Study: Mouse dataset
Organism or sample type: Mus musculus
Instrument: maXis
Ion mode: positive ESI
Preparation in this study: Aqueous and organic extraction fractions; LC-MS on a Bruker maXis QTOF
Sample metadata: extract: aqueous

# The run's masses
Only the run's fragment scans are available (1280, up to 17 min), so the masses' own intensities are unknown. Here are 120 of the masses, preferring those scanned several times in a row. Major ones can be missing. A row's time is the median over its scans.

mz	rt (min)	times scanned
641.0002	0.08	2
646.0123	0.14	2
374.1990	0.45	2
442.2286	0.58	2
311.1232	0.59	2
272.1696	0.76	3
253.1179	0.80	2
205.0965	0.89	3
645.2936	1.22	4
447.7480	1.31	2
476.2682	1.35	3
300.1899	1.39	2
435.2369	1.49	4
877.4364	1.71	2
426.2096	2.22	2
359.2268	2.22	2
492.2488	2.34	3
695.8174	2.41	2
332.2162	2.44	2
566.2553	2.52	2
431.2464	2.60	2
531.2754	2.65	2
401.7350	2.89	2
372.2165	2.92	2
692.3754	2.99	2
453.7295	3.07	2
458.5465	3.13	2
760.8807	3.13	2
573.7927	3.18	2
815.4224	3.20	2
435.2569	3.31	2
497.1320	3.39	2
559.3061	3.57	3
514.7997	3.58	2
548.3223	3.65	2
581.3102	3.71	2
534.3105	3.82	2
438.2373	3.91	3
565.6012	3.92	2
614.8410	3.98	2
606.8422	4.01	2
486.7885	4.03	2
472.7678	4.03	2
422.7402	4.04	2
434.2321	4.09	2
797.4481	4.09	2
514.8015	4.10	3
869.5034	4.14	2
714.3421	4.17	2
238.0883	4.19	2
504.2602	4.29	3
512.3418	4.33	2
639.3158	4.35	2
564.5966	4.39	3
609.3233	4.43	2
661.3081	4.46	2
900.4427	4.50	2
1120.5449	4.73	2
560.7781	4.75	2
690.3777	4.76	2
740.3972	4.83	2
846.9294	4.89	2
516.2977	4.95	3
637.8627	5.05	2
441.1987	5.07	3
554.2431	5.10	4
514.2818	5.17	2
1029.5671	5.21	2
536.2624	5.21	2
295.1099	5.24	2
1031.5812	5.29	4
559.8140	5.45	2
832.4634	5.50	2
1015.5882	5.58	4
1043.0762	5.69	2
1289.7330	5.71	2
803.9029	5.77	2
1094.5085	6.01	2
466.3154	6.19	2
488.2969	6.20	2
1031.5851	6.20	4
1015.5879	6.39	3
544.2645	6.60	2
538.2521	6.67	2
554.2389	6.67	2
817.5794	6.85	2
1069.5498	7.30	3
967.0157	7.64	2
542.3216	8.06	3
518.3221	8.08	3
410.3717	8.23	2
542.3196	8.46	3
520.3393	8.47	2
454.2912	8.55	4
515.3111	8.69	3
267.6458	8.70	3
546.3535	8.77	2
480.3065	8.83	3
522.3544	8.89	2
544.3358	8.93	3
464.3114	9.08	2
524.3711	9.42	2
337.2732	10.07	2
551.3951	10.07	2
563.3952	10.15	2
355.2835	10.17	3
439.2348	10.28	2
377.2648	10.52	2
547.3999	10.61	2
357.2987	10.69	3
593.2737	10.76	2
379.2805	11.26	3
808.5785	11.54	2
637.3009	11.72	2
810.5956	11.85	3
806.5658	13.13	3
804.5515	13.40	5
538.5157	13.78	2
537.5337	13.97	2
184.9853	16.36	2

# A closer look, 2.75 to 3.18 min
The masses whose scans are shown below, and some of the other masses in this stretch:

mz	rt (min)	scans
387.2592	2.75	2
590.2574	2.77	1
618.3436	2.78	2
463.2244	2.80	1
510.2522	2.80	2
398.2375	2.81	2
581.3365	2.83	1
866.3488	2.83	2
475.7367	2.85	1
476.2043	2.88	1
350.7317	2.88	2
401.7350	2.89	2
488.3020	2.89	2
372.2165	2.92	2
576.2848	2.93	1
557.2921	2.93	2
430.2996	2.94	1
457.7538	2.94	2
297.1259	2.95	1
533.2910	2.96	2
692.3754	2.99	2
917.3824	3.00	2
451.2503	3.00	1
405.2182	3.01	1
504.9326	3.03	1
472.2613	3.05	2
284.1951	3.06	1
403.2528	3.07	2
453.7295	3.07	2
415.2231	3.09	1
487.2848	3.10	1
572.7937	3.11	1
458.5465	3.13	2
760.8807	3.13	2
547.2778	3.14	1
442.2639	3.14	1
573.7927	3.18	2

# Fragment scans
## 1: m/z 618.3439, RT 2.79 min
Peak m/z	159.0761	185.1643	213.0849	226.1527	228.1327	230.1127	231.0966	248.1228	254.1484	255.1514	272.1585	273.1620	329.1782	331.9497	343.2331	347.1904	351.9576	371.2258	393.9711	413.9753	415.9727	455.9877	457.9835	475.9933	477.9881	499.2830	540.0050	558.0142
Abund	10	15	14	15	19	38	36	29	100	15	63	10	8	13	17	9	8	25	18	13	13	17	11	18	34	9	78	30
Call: Best ion formula, uncertain: C26H48N7O10+. This spectrum alone may not be enough to confirm it.
Fragment ions: m/z 159.0761 C6H11N2O3+; m/z 185.1643 C10H21N2O+; m/z 213.0849 C7H11N5O3+•; m/z 226.1527 C9H18N6O+•; m/z 228.1327 C10H18N3O3+; m/z 230.1127 C9H16N3O4+; m/z 231.0966 C9H15N2O5+; m/z 248.1228 C9H18N3O5+; m/z 254.1484 C12H20N3O3+; m/z 272.1585 C12H22N3O4+; m/z 329.1782 C13H29O9+; m/z 343.2331 C16H31N4O4+; m/z 347.1904 C14H27N4O6+

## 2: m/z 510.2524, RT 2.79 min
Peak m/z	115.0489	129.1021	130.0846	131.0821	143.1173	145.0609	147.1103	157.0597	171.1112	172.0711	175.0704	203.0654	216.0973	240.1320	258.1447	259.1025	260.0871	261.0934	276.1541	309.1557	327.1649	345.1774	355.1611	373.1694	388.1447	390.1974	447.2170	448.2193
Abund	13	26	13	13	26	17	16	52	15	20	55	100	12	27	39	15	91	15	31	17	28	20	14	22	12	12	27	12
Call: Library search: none. No formula scored well. Low-mass fragments fit 172.0711 C6H10N3O3+, 157.0597 C6H9N2O3+, 143.1173 C7H15N2O+.

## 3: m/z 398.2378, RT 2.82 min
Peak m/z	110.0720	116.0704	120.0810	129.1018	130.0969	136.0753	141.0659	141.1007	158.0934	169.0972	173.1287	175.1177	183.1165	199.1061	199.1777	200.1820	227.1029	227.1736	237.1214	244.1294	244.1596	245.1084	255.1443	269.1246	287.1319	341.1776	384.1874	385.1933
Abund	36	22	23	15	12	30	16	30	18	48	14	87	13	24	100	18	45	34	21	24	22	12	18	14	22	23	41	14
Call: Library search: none. No formula scored well. Low-mass fragments fit 136.0753 C8H10NO+, 130.0969 C5H12N3O+, 116.0704 C5H10NO2+.

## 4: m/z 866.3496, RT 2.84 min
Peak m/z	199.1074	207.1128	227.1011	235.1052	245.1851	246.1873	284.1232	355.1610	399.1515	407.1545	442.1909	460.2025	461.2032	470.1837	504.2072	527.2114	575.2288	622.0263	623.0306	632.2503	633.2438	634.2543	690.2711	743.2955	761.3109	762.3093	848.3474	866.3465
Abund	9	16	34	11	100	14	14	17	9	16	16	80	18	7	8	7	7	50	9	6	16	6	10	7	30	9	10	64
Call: Best ion formula, uncertain: C36H52N9O16+.
Fragment ions: m/z 199.1074 C9H15N2O3+; m/z 207.1128 C11H15N2O2+; m/z 227.1011 C10H15N2O4+; m/z 235.1052 C10H13N5O2+•; m/z 245.1851 C12H25N2O3+; m/z 399.1515 C17H19N8O4+; m/z 762.3093 C30H48N7O16+ (loss of C6H4N2); m/z 866.3465 precursor

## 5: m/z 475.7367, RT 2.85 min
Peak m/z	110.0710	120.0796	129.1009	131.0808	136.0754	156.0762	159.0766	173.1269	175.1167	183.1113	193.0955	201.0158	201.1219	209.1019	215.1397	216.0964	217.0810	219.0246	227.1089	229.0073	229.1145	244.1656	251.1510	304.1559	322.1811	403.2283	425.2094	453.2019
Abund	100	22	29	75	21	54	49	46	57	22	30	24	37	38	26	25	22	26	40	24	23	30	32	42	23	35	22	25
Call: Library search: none. No formula scored well. Low-mass fragments fit 156.0762 C6H10N3O2+, 136.0754 C8H10NO+, 131.0808 C5H11N2O2+, 110.0710 C5H8N3+.

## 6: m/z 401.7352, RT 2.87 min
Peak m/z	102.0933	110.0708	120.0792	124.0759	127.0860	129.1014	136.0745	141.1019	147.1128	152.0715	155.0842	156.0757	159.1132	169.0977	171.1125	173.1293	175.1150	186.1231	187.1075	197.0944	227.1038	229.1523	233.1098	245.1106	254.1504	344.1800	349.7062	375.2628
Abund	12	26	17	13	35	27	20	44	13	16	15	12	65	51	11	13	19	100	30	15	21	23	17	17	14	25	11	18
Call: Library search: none. No formula scored well. Low-mass fragments fit 171.1125 C8H15N2O2+, 156.0757 C6H10N3O2+, 147.1128 C6H15N2O2+, 141.1019 C7H13N2O+, 127.0860 C6H11N2O+, 110.0708 C5H8N3+.

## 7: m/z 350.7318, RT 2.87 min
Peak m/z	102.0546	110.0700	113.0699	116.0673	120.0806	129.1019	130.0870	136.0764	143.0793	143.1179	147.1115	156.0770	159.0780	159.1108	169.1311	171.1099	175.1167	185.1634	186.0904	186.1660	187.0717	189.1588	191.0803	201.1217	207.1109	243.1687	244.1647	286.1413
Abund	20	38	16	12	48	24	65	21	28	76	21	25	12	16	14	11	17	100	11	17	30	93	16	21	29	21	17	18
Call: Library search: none. No formula scored well. Low-mass fragments fit 143.1179 C7H15N2O+, 113.0699 C5H9N2O+, 102.0546 C4H8NO2+.

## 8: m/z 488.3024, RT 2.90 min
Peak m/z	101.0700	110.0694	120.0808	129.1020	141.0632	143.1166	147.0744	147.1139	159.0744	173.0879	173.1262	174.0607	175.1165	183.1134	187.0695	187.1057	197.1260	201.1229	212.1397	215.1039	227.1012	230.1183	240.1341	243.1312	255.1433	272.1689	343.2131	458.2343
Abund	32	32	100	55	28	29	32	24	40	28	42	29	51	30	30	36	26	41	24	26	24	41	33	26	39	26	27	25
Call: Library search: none. No formula scored well. Low-mass fragments fit 101.0700 C4H9N2O+.

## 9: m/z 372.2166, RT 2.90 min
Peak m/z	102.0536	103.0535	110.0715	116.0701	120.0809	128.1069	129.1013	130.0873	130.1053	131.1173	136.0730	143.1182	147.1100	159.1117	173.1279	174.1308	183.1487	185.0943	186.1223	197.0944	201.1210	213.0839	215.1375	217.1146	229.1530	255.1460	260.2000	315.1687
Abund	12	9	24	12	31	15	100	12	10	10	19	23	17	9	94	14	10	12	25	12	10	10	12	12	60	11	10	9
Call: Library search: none. No formula scored well. Low-mass fragments fit 173.1279 C8H17N2O2+, 131.1173 C6H15N2O+, 128.1069 C7H14NO+, 116.0701 C5H10NO2+, 103.0535 C8H7+.

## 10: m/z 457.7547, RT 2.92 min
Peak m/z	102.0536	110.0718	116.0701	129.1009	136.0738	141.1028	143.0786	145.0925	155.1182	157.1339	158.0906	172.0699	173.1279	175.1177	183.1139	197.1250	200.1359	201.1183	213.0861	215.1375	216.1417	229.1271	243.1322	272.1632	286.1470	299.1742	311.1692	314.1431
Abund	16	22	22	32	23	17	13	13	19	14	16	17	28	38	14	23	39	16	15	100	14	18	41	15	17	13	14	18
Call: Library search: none. No formula scored well. Low-mass fragments fit 173.1279 C8H17N2O2+, 116.0701 C5H10NO2+.

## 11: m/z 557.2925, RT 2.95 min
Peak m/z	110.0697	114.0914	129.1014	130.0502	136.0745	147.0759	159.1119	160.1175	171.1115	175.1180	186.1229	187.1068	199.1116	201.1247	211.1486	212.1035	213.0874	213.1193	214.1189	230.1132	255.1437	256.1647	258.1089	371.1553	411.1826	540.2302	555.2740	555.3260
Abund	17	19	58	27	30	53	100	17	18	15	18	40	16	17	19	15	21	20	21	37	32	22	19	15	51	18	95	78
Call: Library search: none. No formula scored well. Low-mass fragments fit 159.1119 C7H15N2O2+, 147.0759 C5H11N2O3+, 114.0914 C6H12NO+.

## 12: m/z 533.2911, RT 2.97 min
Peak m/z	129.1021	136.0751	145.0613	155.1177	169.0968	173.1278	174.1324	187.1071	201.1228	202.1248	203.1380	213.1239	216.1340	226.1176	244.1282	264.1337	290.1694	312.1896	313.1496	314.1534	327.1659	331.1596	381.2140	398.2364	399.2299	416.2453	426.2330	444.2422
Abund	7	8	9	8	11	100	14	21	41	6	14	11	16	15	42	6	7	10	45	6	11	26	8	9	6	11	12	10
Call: C22H41N6O9+; most likely C22H40N6O9 as [M+H]+. No structure assigned.
Fragment ions: m/z 136.0751 C8H10NO+; m/z 155.1177 C8H15N2O+; m/z 169.0968 C8H13N2O2+; m/z 173.1278 C8H17N2O2+; m/z 187.1071 C8H15N2O3+; m/z 201.1228 C9H17N2O3+; m/z 203.1380 C9H19N2O3+; m/z 216.1340 C9H18N3O3+; m/z 226.1176 C10H16N3O3+; m/z 244.1282 C10H18N3O4+; m/z 264.1337 C13H18N3O3+; m/z 290.1694 C12H24N3O5+; m/z 312.1896 C15H26N3O4+; m/z 313.1496 C13H21N4O5+; m/z 331.1596 C13H23N4O6+; m/z 398.2364 C17H36NO9+ (loss of C5H5N5); m/z 426.2330 C19H32N5O6+ (loss of C3H9NO3); m/z 444.2422 C19H34N5O7+ (loss of C3H7NO2)

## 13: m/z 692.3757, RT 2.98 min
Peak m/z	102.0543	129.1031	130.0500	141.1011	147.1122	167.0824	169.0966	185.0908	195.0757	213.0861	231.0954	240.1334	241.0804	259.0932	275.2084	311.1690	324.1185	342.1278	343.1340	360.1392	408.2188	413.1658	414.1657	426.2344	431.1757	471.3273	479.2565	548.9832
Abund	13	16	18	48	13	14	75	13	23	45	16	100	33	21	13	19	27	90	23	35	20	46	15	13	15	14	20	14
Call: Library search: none. No formula scored well. Low-mass fragments fit 169.0966 C8H13N2O2+, 147.1122 C6H15N2O2+, 102.0543 C4H8NO2+.

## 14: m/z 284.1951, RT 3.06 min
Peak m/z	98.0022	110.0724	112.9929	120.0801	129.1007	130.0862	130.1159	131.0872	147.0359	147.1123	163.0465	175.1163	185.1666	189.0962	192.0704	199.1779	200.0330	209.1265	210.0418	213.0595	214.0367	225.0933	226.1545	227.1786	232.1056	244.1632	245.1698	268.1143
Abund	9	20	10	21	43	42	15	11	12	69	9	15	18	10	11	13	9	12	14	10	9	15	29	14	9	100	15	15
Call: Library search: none. No formula scored well. Low-mass fragments fit 147.1123 C6H15N2O2+, 130.0862 C6H12NO2+.

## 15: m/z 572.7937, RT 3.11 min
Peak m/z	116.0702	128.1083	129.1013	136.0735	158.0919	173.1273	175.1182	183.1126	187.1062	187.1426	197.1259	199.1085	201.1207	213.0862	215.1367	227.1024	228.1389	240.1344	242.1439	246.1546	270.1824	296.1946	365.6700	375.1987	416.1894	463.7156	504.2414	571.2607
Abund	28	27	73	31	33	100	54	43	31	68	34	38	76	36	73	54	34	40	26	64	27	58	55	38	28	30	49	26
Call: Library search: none. No formula scored well. Low-mass fragments fit 158.0919 C6H12N3O2+, 116.0702 C5H10NO2+.

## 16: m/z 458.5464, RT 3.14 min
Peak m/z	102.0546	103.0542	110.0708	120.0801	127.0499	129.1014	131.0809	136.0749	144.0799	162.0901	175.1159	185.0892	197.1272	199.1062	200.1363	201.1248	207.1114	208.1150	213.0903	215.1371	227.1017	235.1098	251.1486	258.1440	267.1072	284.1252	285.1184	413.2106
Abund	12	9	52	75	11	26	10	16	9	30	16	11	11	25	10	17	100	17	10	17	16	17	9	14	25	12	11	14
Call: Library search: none. No formula scored well. Low-mass fragments fit 144.0799 C10H10N+, 136.0749 C8H10NO+, 131.0809 C5H11N2O2+, 127.0499 C5H7N2O2+, 110.0708 C5H8N3+, 103.0542 C8H7+, 102.0546 C4H8NO2+.

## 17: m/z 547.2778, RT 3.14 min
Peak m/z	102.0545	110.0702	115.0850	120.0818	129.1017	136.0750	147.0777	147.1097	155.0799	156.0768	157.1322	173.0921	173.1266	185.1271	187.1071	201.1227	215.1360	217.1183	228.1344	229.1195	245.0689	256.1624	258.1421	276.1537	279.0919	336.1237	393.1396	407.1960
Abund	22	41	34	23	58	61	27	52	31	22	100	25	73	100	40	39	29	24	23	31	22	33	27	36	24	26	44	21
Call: Best ion formula, uncertain: C32H39N2O6+. This spectrum alone may not be enough to confirm it.
Fragment ions: m/z 102.0545 C4H8NO2+; m/z 136.0750 C8H10NO+; m/z 155.0799 C7H11N2O2+; m/z 157.1322 C8H17N2O+; m/z 173.0921 C7H13N2O3+; m/z 185.1271 C9H17N2O2+; m/z 187.1071 C8H15N2O3+; m/z 201.1227 C9H17N2O3+; m/z 217.1183 C9H17N2O4+; m/z 245.0689 C16H9N2O+; m/z 407.1960 C24H27N2O4+ (loss of C8H12O2)

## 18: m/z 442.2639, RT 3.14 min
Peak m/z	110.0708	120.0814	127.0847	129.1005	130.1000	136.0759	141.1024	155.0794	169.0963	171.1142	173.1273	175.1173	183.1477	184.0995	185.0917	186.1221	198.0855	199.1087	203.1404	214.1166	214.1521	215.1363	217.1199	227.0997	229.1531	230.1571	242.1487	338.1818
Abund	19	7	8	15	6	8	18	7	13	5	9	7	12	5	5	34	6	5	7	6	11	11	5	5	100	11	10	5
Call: C20H36N5O6+; most likely C20H35N5O6 as [M+H]+. No structure assigned.
Fragment ions: m/z 110.0708 C5H8N3+; m/z 136.0759 C8H10NO+; m/z 141.1024 C7H13N2O+; m/z 169.0963 C8H13N2O2+; m/z 173.1273 C8H17N2O2+; m/z 175.1173 C6H15N4O2+; m/z 183.1477 C10H19N2O+; m/z 185.0917 C8H13N2O3+; m/z 186.1221 C8H16N3O2+; m/z 198.0855 C8H12N3O3+; m/z 229.1531 C11H21N2O3+; m/z 242.1487 C11H20N3O3+
Possible structures for C20H35N5O6 [M+H]+ (probability): 0.11 CCC(C)C(NC(=O)C1CCCN1C(=O)C(NC(=O)C(N)CC(N)=O)C(C)C)C(=O)O (in silico); 0.07 CC(C)CC(NC(=O)C1CCCN1C(=O)C(NC(=O)C(N)CC(N)=O)C(C)C)C(=O)O (in silico); 0.82 none of these

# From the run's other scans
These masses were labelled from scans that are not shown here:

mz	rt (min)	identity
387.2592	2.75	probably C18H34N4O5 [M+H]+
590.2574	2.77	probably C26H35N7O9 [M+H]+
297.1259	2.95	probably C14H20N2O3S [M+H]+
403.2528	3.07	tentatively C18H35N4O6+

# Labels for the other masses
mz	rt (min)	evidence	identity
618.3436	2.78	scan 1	tentatively C26H48N7O10+
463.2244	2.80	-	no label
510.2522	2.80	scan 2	no label
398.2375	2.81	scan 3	no label
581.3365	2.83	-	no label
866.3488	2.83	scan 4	tentatively C36H52N9O16+
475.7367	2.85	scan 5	no label
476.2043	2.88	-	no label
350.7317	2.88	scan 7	no label
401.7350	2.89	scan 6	no label
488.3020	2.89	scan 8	no label
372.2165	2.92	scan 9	no label
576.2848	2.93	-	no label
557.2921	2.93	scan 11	no label
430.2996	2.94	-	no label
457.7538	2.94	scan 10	no label
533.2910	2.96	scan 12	probably C22H40N6O9 [M+H]+
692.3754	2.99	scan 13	no label
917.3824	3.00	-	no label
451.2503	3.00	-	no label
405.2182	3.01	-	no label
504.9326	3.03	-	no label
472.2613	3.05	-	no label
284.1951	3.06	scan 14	no label
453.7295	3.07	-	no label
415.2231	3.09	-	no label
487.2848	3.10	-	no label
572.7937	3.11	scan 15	no label
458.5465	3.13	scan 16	no label
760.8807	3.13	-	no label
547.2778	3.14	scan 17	tentatively C32H39N2O6+
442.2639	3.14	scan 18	probably C20H35N5O6 [M+H]+
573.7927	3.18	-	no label